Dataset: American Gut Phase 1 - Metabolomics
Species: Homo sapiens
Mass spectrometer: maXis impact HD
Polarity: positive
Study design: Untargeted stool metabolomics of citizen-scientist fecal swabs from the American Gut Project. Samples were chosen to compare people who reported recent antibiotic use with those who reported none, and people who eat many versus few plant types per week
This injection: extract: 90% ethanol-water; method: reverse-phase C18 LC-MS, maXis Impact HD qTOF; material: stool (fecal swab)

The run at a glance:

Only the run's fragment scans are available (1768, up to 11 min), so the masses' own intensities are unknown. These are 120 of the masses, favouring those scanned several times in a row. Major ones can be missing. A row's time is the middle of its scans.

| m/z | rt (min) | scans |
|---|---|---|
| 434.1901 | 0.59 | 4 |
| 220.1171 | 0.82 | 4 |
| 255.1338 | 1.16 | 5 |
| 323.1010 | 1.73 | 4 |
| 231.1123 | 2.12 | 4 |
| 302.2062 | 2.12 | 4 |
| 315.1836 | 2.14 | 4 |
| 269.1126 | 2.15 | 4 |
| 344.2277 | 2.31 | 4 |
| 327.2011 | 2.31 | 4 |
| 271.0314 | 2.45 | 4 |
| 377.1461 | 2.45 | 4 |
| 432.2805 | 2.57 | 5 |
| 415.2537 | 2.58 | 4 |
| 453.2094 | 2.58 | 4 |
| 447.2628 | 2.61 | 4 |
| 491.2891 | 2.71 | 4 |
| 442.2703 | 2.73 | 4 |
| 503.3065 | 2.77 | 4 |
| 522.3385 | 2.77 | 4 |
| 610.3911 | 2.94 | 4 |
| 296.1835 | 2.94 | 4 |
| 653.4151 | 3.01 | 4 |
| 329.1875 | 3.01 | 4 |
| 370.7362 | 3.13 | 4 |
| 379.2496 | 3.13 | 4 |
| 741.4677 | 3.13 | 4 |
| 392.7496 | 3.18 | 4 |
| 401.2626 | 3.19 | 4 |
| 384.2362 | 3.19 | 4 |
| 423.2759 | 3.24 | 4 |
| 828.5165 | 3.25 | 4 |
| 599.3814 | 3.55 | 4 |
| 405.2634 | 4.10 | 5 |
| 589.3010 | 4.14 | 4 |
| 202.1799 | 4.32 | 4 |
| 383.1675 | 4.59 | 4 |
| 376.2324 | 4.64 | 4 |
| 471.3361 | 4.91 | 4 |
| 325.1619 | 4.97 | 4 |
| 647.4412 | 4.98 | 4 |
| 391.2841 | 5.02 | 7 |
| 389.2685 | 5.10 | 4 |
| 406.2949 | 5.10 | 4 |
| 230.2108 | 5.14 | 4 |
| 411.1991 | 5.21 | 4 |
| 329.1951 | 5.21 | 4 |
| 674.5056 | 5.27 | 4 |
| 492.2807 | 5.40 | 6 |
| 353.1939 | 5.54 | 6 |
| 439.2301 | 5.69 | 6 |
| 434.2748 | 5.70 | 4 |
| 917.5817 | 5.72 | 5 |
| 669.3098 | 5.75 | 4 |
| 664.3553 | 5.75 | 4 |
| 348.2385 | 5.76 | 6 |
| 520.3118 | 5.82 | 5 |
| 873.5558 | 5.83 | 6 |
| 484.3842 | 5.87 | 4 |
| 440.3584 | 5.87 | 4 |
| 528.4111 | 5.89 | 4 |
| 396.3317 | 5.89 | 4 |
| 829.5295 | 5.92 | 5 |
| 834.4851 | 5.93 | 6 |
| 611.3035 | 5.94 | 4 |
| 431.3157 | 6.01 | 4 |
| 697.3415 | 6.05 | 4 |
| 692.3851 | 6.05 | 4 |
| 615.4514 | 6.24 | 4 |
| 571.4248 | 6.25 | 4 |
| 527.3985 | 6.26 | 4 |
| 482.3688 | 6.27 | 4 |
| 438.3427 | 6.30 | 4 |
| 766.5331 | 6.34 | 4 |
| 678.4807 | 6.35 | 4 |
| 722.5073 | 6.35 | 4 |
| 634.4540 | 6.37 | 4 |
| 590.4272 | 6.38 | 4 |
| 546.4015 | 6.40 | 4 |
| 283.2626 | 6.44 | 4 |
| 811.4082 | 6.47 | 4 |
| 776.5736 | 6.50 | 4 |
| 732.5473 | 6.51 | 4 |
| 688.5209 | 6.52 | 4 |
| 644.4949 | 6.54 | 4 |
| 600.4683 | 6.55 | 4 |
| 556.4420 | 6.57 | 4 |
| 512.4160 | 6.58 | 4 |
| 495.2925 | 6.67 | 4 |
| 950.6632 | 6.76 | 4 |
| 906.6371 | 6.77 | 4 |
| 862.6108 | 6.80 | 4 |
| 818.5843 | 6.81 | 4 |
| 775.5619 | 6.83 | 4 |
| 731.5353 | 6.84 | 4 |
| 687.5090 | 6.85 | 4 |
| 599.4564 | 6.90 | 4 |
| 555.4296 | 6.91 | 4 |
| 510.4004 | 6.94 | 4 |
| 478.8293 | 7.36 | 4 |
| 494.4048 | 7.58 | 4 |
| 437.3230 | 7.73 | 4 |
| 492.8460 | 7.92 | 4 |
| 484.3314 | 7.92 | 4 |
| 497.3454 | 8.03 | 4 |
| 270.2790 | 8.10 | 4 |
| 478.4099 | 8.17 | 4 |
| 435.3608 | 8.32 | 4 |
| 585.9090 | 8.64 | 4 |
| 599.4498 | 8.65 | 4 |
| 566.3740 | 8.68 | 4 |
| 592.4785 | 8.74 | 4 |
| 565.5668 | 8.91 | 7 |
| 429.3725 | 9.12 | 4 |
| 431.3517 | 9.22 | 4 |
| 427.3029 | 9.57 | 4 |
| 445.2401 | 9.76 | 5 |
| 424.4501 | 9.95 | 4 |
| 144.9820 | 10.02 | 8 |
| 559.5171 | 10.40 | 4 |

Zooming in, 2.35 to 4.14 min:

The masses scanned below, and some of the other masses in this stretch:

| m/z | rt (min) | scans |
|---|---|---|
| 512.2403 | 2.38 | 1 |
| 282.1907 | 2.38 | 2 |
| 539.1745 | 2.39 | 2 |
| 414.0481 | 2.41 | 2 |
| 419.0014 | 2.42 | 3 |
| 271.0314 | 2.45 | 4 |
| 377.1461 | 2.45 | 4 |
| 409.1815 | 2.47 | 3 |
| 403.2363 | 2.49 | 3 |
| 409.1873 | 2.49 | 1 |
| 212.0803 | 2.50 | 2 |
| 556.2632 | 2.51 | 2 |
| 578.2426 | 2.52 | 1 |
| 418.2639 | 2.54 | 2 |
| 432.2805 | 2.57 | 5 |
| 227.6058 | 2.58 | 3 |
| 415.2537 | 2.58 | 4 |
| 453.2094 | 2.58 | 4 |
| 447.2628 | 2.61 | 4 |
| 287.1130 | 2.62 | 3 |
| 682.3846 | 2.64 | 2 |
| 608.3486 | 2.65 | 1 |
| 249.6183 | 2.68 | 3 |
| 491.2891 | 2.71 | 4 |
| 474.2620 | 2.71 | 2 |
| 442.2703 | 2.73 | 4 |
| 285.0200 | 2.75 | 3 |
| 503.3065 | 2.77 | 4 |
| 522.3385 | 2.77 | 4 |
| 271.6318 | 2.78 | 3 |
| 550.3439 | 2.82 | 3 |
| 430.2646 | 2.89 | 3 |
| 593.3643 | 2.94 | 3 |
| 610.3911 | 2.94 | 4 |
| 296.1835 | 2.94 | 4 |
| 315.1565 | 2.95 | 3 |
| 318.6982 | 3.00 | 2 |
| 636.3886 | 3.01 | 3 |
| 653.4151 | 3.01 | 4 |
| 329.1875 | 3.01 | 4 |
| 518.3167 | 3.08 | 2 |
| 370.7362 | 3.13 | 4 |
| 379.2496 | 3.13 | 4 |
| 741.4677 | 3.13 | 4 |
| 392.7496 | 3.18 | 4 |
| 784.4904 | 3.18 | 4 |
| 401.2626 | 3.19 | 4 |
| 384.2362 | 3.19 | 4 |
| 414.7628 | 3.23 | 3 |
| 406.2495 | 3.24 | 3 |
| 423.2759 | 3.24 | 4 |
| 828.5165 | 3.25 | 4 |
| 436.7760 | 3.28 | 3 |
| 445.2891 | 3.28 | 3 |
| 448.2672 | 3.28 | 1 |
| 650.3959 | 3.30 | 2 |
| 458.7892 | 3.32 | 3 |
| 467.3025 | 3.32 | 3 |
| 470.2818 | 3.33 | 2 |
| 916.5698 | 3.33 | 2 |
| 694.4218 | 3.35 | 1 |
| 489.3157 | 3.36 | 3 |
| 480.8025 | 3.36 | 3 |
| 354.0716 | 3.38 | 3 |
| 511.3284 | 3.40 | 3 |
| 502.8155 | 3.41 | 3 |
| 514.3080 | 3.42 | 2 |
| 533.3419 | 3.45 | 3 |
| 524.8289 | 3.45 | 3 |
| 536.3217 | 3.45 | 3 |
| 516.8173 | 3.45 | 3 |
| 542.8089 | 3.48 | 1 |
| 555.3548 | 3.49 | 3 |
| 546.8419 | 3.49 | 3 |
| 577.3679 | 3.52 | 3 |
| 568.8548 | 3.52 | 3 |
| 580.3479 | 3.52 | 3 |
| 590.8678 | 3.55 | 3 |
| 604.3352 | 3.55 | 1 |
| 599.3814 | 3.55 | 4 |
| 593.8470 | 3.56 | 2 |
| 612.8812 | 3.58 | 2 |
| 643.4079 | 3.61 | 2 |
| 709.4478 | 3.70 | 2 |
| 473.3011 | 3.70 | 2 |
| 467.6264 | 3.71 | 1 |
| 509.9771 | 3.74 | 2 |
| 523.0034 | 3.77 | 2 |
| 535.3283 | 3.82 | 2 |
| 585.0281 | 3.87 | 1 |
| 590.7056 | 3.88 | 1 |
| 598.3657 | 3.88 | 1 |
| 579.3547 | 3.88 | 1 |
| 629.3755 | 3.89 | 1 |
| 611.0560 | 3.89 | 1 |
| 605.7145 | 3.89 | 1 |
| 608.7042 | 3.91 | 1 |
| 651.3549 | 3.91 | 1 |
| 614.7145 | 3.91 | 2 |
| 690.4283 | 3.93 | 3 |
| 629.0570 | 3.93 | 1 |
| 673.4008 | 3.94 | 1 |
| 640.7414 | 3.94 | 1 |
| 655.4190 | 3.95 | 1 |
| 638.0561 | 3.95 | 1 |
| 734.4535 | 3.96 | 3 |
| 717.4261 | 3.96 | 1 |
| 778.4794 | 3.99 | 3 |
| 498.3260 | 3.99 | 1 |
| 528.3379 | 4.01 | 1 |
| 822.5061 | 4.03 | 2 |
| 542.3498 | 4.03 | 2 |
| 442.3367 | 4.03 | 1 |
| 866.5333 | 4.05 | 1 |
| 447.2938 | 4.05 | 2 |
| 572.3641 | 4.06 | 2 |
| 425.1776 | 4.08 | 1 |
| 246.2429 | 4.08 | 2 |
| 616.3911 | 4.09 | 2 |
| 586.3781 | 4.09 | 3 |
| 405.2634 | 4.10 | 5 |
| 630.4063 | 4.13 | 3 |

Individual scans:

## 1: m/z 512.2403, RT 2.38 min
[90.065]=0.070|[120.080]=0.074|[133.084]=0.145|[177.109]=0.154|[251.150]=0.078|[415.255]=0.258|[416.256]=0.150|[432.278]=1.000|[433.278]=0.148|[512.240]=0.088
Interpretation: Ion formula probably C18H42NO13S+. This scan alone may not settle the call.

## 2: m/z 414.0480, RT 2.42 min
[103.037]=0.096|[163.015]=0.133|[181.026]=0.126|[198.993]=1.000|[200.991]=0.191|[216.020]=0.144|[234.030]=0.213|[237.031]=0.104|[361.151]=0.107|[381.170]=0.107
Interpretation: Ion formula C12H23Cl3NO8+; adduct and structure open.

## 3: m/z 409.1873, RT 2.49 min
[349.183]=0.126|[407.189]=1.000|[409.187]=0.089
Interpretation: Ion formula probably C22H25N4O4+. This scan alone may not settle the call. Much of the strong signal is not assigned to this ion.

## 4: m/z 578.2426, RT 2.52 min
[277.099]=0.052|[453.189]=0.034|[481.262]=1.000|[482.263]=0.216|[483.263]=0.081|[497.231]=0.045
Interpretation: Tentative formulas, best first: C30H41KN3O4S+, score 0.56. Top candidate: [M+K]+ of C30H41N3O4S.

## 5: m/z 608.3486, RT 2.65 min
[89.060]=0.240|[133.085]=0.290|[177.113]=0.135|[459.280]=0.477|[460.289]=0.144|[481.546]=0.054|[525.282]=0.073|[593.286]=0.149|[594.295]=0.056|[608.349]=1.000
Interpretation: Low-mass fragments fit 89.060 C4H9O2+.

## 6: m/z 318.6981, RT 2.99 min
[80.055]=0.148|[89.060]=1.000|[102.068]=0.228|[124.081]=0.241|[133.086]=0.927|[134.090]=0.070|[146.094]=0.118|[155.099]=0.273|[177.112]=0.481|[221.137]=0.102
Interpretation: Low-mass fragments fit 89.060 C4H9O2+.

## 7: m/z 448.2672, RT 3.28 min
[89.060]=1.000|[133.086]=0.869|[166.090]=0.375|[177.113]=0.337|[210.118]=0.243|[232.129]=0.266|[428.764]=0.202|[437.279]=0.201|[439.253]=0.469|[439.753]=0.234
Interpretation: Low-mass fragments fit 89.060 C4H9O2+.

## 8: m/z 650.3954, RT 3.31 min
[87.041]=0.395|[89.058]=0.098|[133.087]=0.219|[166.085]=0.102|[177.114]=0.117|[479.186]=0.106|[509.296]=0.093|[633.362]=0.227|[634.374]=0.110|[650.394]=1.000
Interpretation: Ion formula probably C28H60NO15+.

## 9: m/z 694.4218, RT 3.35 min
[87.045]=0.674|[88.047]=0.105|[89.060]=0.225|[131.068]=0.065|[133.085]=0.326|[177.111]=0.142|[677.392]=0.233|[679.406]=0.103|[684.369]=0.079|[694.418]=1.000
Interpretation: Ion formula probably C30H64NO16+.
Peaks:
- 694.418 precursor
- 677.392 C30H61O16+ (loss of NH3)
- 89.060 C4H9O2+
- 87.045 C4H7O2+

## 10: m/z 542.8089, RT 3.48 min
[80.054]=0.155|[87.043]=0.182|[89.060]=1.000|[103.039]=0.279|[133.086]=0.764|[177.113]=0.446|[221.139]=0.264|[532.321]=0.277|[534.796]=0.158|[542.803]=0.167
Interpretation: Low-mass fragments fit 103.039 C4H7O3+, 89.060 C4H9O2+.

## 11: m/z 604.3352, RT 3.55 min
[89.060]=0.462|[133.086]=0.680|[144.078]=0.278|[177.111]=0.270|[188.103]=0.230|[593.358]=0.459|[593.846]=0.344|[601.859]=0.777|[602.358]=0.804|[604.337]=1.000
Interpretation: Low-mass fragments fit 89.060 C4H9O2+.

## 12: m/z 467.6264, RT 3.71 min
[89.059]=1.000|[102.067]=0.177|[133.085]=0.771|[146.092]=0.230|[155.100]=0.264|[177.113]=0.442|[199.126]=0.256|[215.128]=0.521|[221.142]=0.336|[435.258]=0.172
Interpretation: Low-mass fragments fit 146.092 C5H12N3O2+, 89.059 C4H9O2+.

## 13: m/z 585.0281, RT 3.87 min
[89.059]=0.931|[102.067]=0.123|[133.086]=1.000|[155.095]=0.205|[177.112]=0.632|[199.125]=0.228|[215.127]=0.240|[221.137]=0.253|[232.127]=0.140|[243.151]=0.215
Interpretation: Low-mass fragments fit 89.059 C4H9O2+.

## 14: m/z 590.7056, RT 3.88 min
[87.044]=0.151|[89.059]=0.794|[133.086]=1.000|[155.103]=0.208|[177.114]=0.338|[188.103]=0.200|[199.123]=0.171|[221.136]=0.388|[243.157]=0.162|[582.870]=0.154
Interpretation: Low-mass fragments fit 89.059 C4H9O2+, 87.044 C4H7O2+.

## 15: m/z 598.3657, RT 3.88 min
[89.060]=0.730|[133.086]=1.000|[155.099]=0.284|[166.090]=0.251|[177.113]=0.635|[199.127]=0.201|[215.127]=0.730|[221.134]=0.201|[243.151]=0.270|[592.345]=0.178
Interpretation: Low-mass fragments fit 89.060 C4H9O2+.

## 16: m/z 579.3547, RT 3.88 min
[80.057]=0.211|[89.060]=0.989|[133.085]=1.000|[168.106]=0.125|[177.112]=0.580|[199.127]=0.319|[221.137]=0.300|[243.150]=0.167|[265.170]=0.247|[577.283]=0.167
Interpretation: Ion formula probably C32H51O9+. This scan alone may not settle the call.

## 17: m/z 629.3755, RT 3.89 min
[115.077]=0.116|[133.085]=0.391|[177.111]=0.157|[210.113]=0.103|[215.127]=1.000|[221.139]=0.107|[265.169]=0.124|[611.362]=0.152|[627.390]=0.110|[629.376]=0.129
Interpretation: Likely formula C29H56O14 ([M+H]+, ion C29H57O14+). This scan alone may not settle the call.
Possible structures for C29H56O14 [M+H]+ (probability):
- 0.35 C#CCOCCOCCOCCOCCOCCOCCOCCOCCOCCOCCOCCOCCOCCO
- 0.65 not listed
Peaks:
- 629.376 precursor
- 611.362 C29H55O13+ (loss of H2O)
- 221.139 C10H21O5+
- 215.127 C11H19O4+

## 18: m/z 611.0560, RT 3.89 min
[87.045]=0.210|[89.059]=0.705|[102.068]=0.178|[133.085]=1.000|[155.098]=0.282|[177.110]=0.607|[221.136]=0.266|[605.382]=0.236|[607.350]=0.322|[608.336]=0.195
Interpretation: Ion formula probably C25H23BrF3N4O4S+. This scan alone may not settle the call.
Possible structures for C25H22BrF3N4O4S [M+H]+ (probability):
- 0.17 Saprisartan, CCc1nc(C2CC2)c(C(N)=O)n1Cc1ccc2oc(-c3ccccc3NS(=O)(=O)C(F)(F)F)c(Br)c2c1
- 0.83 not listed

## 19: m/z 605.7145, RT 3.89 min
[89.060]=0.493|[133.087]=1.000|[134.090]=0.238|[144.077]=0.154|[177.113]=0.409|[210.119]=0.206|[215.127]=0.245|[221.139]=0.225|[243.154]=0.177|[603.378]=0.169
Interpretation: Low-mass fragments fit 89.060 C4H9O2+.

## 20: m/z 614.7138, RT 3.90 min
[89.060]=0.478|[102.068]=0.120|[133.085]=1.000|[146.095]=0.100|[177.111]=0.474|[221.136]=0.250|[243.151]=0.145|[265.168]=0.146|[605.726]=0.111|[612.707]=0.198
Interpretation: Low-mass fragments fit 89.060 C4H9O2+.

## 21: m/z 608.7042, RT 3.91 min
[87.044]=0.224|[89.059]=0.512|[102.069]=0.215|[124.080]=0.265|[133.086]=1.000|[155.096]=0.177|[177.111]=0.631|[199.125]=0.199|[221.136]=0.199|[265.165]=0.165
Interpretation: Low-mass fragments fit 89.059 C4H9O2+, 87.044 C4H7O2+.

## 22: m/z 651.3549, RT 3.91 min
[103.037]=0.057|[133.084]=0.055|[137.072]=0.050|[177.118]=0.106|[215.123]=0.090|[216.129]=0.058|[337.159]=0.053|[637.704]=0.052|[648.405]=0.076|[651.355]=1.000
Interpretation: Elutes with scan 17, and the two masses fit one molecule, C29H56O14, as [M+H]+ there and [M+Na]+ here. The ion is then C29H56NaO14+.

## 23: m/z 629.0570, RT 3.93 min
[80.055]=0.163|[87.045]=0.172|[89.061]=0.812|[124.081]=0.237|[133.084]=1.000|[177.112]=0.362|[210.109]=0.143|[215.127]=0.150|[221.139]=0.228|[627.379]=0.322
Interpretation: Low-mass fragments fit 89.061 C4H9O2+, 87.045 C4H7O2+.

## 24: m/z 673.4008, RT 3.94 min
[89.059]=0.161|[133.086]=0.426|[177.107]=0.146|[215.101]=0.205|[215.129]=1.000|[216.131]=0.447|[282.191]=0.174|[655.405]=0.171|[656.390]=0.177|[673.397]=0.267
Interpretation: Ion formula probably C31H61O15+. This scan alone may not settle the call.

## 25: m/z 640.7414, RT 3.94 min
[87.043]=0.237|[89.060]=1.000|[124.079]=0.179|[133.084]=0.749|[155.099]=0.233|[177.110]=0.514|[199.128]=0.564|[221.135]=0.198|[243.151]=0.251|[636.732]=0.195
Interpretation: Low-mass fragments fit 89.060 C4H9O2+.

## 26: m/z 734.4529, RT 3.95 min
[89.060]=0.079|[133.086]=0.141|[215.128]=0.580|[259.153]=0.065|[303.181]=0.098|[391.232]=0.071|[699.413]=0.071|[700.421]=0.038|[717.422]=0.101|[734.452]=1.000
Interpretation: Likely formula C33H64O16 ([M+NH4]+, ion C33H68NO16+).
Possible structures for C33H64O16 [M+NH4]+ (probability):
- 0.19 O=C(O)CCCCCCCC(=O)OCCOCCOCCOCCOCCOCCOCCOCCOCCOCCOCCOCCO (in silico)
- 0.81 not listed
Peaks:
- 734.452 precursor
- 717.422 C33H65O16+ (loss of NH3)
- 699.413 C33H63O15+ (loss of H2O + NH3)
- 391.232 C19H35O8+
- 303.181 C15H27O6+
- 259.153 C13H23O5+
- 215.128 C11H19O4+
- 89.060 C4H9O2+

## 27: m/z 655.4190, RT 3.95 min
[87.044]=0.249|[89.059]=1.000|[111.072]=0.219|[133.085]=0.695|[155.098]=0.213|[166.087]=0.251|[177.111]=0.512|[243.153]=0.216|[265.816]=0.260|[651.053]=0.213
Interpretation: Low-mass fragments fit 166.087 C9H12NO2+, 89.059 C4H9O2+, 87.044 C4H7O2+.

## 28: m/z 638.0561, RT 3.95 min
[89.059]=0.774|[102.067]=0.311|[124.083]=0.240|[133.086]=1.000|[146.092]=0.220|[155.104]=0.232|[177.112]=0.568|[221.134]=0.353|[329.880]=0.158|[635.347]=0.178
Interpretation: Low-mass fragments fit 146.092 C5H12N3O2+, 89.059 C4H9O2+.

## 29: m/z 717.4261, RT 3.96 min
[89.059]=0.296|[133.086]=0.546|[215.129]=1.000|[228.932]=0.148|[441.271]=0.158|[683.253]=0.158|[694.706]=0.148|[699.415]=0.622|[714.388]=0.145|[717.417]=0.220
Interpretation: Elutes with scan 26, and the two masses fit one molecule, C33H64O16, as [M+NH4]+ there and [M+H]+ here. That would make the ion C33H65O16+.
Peaks:
- 717.417 precursor
- 699.415 C33H63O15+ (loss of H2O)
- 441.271 C20H41O10+
- 215.129 C11H19O4+
- 89.059 C4H9O2+

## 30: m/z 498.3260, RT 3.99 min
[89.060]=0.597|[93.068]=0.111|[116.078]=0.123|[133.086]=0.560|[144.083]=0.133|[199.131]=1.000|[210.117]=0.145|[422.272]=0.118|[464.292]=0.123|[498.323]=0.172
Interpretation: Ion formula probably C23H48NO10+. This scan alone may not settle the call.

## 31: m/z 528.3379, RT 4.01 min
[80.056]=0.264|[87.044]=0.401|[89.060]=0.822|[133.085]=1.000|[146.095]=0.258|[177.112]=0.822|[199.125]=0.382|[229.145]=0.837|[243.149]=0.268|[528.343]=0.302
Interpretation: Ion formula probably C24H50NO11+.

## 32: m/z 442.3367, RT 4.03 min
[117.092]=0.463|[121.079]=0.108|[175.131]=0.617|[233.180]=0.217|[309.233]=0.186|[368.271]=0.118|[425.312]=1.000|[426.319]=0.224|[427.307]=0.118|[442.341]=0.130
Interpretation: [M+NH4]+ of C21H44O8, probably PPG (7), CC(O)COC(C)COC(C)COC(C)COC(C)COC(C)COC(C)CO.

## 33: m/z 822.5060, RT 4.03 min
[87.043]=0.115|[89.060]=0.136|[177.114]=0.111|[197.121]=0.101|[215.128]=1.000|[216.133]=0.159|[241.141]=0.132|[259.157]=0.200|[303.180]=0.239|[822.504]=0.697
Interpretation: Likely formula C37H72O18 ([M+NH4]+, ion C37H76NO18+). This scan alone may not settle the call.
Possible structures for C37H72O18 [M+NH4]+ (probability):
- 0.16 O=C(O)CCCCCCCC(=O)OCCOCCOCCOCCOCCOCCOCCOCCOCCOCCOCCOCCOCCOCCO (in silico)
- 0.84 not listed
Peaks:
- 822.504 precursor
- 303.180 C15H27O6+
- 259.157 C16H21NO2+•
- 215.128 C11H19O4+
- 89.060 C4H9O2+
- 87.043 C4H7O2+

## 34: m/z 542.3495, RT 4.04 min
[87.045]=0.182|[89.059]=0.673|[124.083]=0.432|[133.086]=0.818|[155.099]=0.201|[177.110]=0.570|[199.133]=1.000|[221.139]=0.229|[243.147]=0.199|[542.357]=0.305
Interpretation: Ion formula probably C25H52NO11+. This scan alone may not settle the call.
Peaks:
- 542.357 precursor
- 221.139 C10H21O5+
- 199.133 C11H19O3+
- 89.059 C4H9O2+

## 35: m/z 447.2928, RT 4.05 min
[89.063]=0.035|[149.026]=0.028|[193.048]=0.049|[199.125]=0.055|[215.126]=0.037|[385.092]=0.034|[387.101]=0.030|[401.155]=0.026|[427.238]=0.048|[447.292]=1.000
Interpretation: Elutes with scan 32, and together they fit one molecule, C21H44O8, as [M+NH4]+ there and [M+Na]+ here. So this ion is probably C21H44NaO8+.

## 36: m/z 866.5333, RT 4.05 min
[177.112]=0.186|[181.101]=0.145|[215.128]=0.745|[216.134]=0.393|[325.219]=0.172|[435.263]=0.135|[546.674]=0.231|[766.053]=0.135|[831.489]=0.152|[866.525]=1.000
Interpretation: Ion formula C39H80NO19+; adduct and structure open. This scan alone may not settle the call.

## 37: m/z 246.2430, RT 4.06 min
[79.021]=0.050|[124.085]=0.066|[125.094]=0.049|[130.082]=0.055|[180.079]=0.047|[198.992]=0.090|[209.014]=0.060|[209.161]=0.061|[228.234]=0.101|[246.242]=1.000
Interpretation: Ion formula probably C14H32NO2+.

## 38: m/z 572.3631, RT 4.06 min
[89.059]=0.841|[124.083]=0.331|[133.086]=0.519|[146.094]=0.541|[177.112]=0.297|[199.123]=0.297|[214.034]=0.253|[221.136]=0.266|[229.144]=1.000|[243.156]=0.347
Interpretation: Ion formula probably C26H54NO12+. This scan alone may not settle the call.
Peaks:
- 229.144 C12H21O4+
- 214.034 C8H8NO6+
- 89.059 C4H9O2+

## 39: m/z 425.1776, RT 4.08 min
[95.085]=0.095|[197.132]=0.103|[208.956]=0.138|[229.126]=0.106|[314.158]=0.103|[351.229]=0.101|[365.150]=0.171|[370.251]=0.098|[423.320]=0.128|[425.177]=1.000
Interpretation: Ion formula probably C19H30NaO9+. This scan alone may not settle the call.

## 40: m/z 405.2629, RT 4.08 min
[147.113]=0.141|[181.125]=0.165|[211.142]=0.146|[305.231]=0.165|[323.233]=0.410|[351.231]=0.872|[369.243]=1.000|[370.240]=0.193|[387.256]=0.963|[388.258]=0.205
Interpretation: Likely formula C24H36O5 ([M+H]+, ion C24H37O5+).

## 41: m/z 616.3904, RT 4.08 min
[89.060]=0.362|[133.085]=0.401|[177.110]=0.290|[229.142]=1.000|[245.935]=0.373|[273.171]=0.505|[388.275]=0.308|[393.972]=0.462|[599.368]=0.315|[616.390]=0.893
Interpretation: Ion formula probably C28H58NO13+. This scan alone may not settle the call.

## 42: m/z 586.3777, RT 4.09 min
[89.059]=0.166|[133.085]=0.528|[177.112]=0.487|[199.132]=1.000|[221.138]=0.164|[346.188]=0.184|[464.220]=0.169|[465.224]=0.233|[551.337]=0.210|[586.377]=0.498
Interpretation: Likely formula C27H52O12 ([M+NH4]+, ion C27H56NO12+). This scan alone may not settle the call.
Peaks:
- 586.377 precursor
- 221.138 C10H21O5+
- 199.132 C11H19O3+
- 89.059 C4H9O2+

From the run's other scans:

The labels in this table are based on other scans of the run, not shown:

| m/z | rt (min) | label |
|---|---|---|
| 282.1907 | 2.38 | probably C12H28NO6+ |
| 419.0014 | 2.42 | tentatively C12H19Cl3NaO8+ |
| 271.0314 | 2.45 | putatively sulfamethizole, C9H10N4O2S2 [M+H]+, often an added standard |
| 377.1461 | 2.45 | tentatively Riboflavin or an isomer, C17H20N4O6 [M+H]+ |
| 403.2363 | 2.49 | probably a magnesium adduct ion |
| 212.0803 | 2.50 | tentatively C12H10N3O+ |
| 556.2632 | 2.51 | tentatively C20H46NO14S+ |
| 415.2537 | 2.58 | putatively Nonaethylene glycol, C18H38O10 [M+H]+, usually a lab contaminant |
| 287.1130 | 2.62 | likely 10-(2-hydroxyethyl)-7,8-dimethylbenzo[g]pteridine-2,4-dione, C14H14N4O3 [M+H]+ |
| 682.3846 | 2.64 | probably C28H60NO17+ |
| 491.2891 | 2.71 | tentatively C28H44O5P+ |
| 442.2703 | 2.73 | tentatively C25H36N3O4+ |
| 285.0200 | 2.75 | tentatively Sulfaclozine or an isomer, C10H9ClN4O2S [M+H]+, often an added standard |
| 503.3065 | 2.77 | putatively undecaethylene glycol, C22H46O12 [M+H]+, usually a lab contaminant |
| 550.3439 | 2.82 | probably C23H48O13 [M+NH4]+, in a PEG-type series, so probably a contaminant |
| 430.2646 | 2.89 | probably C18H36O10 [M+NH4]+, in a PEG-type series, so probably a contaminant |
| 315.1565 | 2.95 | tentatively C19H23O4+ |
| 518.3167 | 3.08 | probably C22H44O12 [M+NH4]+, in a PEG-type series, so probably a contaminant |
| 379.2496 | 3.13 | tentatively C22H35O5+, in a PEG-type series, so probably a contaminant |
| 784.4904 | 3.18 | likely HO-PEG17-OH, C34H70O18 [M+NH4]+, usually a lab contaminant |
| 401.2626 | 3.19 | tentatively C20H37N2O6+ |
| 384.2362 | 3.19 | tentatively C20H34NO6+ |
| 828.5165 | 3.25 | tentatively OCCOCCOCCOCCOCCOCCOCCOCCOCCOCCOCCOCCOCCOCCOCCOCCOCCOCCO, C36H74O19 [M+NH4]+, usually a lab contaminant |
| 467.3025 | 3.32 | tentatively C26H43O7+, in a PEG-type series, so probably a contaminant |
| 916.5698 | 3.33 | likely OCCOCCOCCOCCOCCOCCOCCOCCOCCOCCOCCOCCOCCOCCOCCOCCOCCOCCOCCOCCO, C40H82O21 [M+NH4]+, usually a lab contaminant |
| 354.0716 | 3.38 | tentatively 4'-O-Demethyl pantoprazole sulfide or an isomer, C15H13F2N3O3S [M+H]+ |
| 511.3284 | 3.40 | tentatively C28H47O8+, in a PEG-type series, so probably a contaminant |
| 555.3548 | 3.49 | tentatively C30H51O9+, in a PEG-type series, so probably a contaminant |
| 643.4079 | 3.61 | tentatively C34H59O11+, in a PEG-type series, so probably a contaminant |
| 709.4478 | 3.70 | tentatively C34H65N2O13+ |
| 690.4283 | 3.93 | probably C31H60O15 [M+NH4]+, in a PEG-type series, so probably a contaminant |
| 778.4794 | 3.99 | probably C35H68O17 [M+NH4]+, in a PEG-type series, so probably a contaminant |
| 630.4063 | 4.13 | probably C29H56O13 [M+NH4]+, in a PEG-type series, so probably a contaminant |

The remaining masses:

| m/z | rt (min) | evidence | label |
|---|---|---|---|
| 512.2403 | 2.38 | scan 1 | tentatively C18H42NO13S+ |
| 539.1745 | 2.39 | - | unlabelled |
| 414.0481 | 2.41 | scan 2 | probably C12H23Cl3NO8+ |
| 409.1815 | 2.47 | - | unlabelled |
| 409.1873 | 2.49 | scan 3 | tentatively C22H25N4O4+ (the spectrum may be mixed) |
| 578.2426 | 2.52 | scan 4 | unlabelled |
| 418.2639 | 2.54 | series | likely an ethoxylated polymer, one of a series 44.026 Da apart in neutral mass |
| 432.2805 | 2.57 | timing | probably [M+NH4]+ of the molecule that gives 415.2537 (putatively Nonaethylene glycol), usually a lab contaminant |
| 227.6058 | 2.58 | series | likely an ethoxylated polymer, one of a series 44.026 Da apart in neutral mass |
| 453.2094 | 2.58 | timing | probably [M+K]+ of the molecule that gives 415.2537 (putatively Nonaethylene glycol), usually a lab contaminant |
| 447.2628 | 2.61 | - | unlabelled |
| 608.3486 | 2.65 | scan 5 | unlabelled |
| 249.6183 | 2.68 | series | likely an ethoxylated polymer, one of a series 44.026 Da apart in neutral mass |
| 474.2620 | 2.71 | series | likely an ethoxylated polymer, one of a series 44.026 Da apart in neutral mass |
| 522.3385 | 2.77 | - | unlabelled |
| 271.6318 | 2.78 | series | likely an ethoxylated polymer, one of a series 44.026 Da apart in neutral mass |
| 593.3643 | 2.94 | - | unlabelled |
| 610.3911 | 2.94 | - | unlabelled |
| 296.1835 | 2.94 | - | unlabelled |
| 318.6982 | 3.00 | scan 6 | unlabelled |
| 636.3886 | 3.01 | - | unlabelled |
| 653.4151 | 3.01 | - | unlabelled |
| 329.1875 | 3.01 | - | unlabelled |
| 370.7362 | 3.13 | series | likely an ethoxylated polymer, one of a series 44.026 Da apart in neutral mass |
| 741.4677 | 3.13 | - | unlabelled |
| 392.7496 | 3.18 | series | likely an ethoxylated polymer, one of a series 44.026 Da apart in neutral mass |
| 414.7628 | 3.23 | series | likely an ethoxylated polymer, one of a series 44.026 Da apart in neutral mass |
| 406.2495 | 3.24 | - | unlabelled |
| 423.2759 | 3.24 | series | likely an ethoxylated polymer, one of a series 44.026 Da apart in neutral mass |
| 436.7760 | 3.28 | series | likely an ethoxylated polymer, one of a series 44.026 Da apart in neutral mass |
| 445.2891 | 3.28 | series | likely an ethoxylated polymer, one of a series 44.026 Da apart in neutral mass |
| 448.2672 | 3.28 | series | likely an ethoxylated polymer, one of a series 44.026 Da apart in neutral mass |
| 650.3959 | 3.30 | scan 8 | tentatively C28H60NO15+, in a PEG-type series, so probably a contaminant |
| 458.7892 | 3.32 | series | likely an ethoxylated polymer, one of a series 44.026 Da apart in neutral mass |
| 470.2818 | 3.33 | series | likely an ethoxylated polymer, one of a series 44.026 Da apart in neutral mass |
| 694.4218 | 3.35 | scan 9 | tentatively C30H64NO16+, in a PEG-type series, so probably a contaminant |
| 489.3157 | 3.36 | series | likely an ethoxylated polymer, one of a series 44.026 Da apart in neutral mass |
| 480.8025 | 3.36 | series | likely an ethoxylated polymer, one of a series 44.026 Da apart in neutral mass |
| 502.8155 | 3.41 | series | likely an ethoxylated polymer, one of a series 44.026 Da apart in neutral mass |
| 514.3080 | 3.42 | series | likely an ethoxylated polymer, one of a series 44.026 Da apart in neutral mass |
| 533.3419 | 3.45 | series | likely an ethoxylated polymer, one of a series 44.026 Da apart in neutral mass |
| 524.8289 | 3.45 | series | likely an ethoxylated polymer, one of a series 44.026 Da apart in neutral mass |
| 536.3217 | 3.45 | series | likely an ethoxylated polymer, one of a series 44.026 Da apart in neutral mass |
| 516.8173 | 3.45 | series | likely an ethoxylated polymer, one of a series 44.026 Da apart in neutral mass |
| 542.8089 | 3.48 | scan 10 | unlabelled |
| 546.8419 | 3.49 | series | likely an ethoxylated polymer, one of a series 44.026 Da apart in neutral mass |
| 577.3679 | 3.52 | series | likely an ethoxylated polymer, one of a series 44.026 Da apart in neutral mass |
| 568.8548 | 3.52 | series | likely an ethoxylated polymer, one of a series 44.026 Da apart in neutral mass |
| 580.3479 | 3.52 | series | likely an ethoxylated polymer, one of a series 44.026 Da apart in neutral mass |
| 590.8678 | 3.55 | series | likely an ethoxylated polymer, one of a series 44.026 Da apart in neutral mass |
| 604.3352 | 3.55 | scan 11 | unlabelled |
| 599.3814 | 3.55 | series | likely an ethoxylated polymer, one of a series 44.026 Da apart in neutral mass |
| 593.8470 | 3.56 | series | likely an ethoxylated polymer, one of a series 44.026 Da apart in neutral mass |
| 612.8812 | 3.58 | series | likely an ethoxylated polymer, one of a series 44.026 Da apart in neutral mass |
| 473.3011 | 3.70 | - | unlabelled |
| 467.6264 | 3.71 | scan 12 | unlabelled |
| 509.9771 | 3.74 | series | likely an ethoxylated polymer, one of a series 44.026 Da apart in neutral mass |
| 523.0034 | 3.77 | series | likely an ethoxylated polymer, one of a series 44.026 Da apart in neutral mass |
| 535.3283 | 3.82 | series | likely an ethoxylated polymer, one of a series 44.026 Da apart in neutral mass |
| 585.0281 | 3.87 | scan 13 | unlabelled |
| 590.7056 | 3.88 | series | likely an ethoxylated polymer, one of a series 44.026 Da apart in neutral mass |
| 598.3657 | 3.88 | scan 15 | unlabelled |
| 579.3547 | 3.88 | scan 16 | tentatively C32H51O9+, in a PEG-type series, so probably a contaminant |
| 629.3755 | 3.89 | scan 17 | probably C29H56O14 [M+H]+ |
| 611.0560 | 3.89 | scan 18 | tentatively C25H23BrF3N4O4S+ |
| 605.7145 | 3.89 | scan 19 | unlabelled |
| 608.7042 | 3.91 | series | likely an ethoxylated polymer, one of a series 44.026 Da apart in neutral mass |
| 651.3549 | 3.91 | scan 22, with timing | probably [M+Na]+ of the molecule that gives 629.3755 (C29H56O14) |
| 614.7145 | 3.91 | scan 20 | unlabelled |
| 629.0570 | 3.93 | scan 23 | unlabelled |
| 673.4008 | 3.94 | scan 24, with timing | probably [M+H]+ of the molecule that gives 690.4283 (C31H60O15), in a PEG-type series, so probably a contaminant |
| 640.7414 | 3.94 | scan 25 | unlabelled |
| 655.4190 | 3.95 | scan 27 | unlabelled |
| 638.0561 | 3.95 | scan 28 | unlabelled |
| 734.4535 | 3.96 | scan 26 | probably C33H64O16 [M+NH4]+, in a PEG-type series, so probably a contaminant |
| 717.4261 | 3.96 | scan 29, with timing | probably [M+H]+ of the molecule that gives 734.4535 (C33H64O16), in a PEG-type series, so probably a contaminant |
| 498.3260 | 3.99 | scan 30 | tentatively C23H48NO10+, in a PEG-type series, so probably a contaminant |
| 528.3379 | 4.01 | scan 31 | tentatively C24H50NO11+ |
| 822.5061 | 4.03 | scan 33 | probably C37H72O18 [M+NH4]+, in a PEG-type series, so probably a contaminant |
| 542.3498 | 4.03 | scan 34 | tentatively C25H52NO11+, in a PEG-type series, so probably a contaminant |
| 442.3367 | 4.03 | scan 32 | likely PPG (7), C21H44O8 [M+NH4]+, usually a lab contaminant |
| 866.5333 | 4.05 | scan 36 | probably C39H80NO19+, in a PEG-type series, so probably a contaminant |
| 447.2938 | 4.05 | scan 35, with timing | probably [M+Na]+ of the molecule that gives 442.3367 (likely PPG (7)), usually a lab contaminant |
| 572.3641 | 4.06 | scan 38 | tentatively C26H54NO12+ |
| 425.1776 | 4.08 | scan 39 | tentatively C19H30NaO9+ |
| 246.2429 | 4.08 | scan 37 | tentatively C14H32NO2+ |
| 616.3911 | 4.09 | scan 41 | tentatively C28H58NO13+ |
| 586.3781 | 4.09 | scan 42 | probably C27H52O12 [M+NH4]+, in a PEG-type series, so probably a contaminant |
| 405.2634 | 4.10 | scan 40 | probably C24H36O5 [M+H]+ |

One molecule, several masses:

- At 2.58 min, 3 masses probably come from one molecule, putatively Nonaethylene glycol (C18H38O10), usually a lab contaminant: 415.2537 [M+H]+, 432.2805 [M+NH4]+ and 453.2094 [M+K]+.
- At 3.89 min, 2 masses probably come from one molecule, C29H56O14: 629.3755 [M+H]+ and 651.3549 [M+Na]+.
- At 3.93 min, 2 masses probably come from one molecule, C31H60O15, in a PEG-type series, so probably a contaminant: 690.4283 [M+NH4]+ and 673.4008 [M+H]+.
- At 3.96 min, 2 masses probably come from one molecule, C33H64O16, in a PEG-type series, so probably a contaminant: 734.4535 [M+NH4]+ and 717.4261 [M+H]+.
- At 4.03 min, 2 masses probably come from one molecule, likely PPG (7) (C21H44O8), usually a lab contaminant: 442.3367 [M+NH4]+ and 447.2938 [M+Na]+.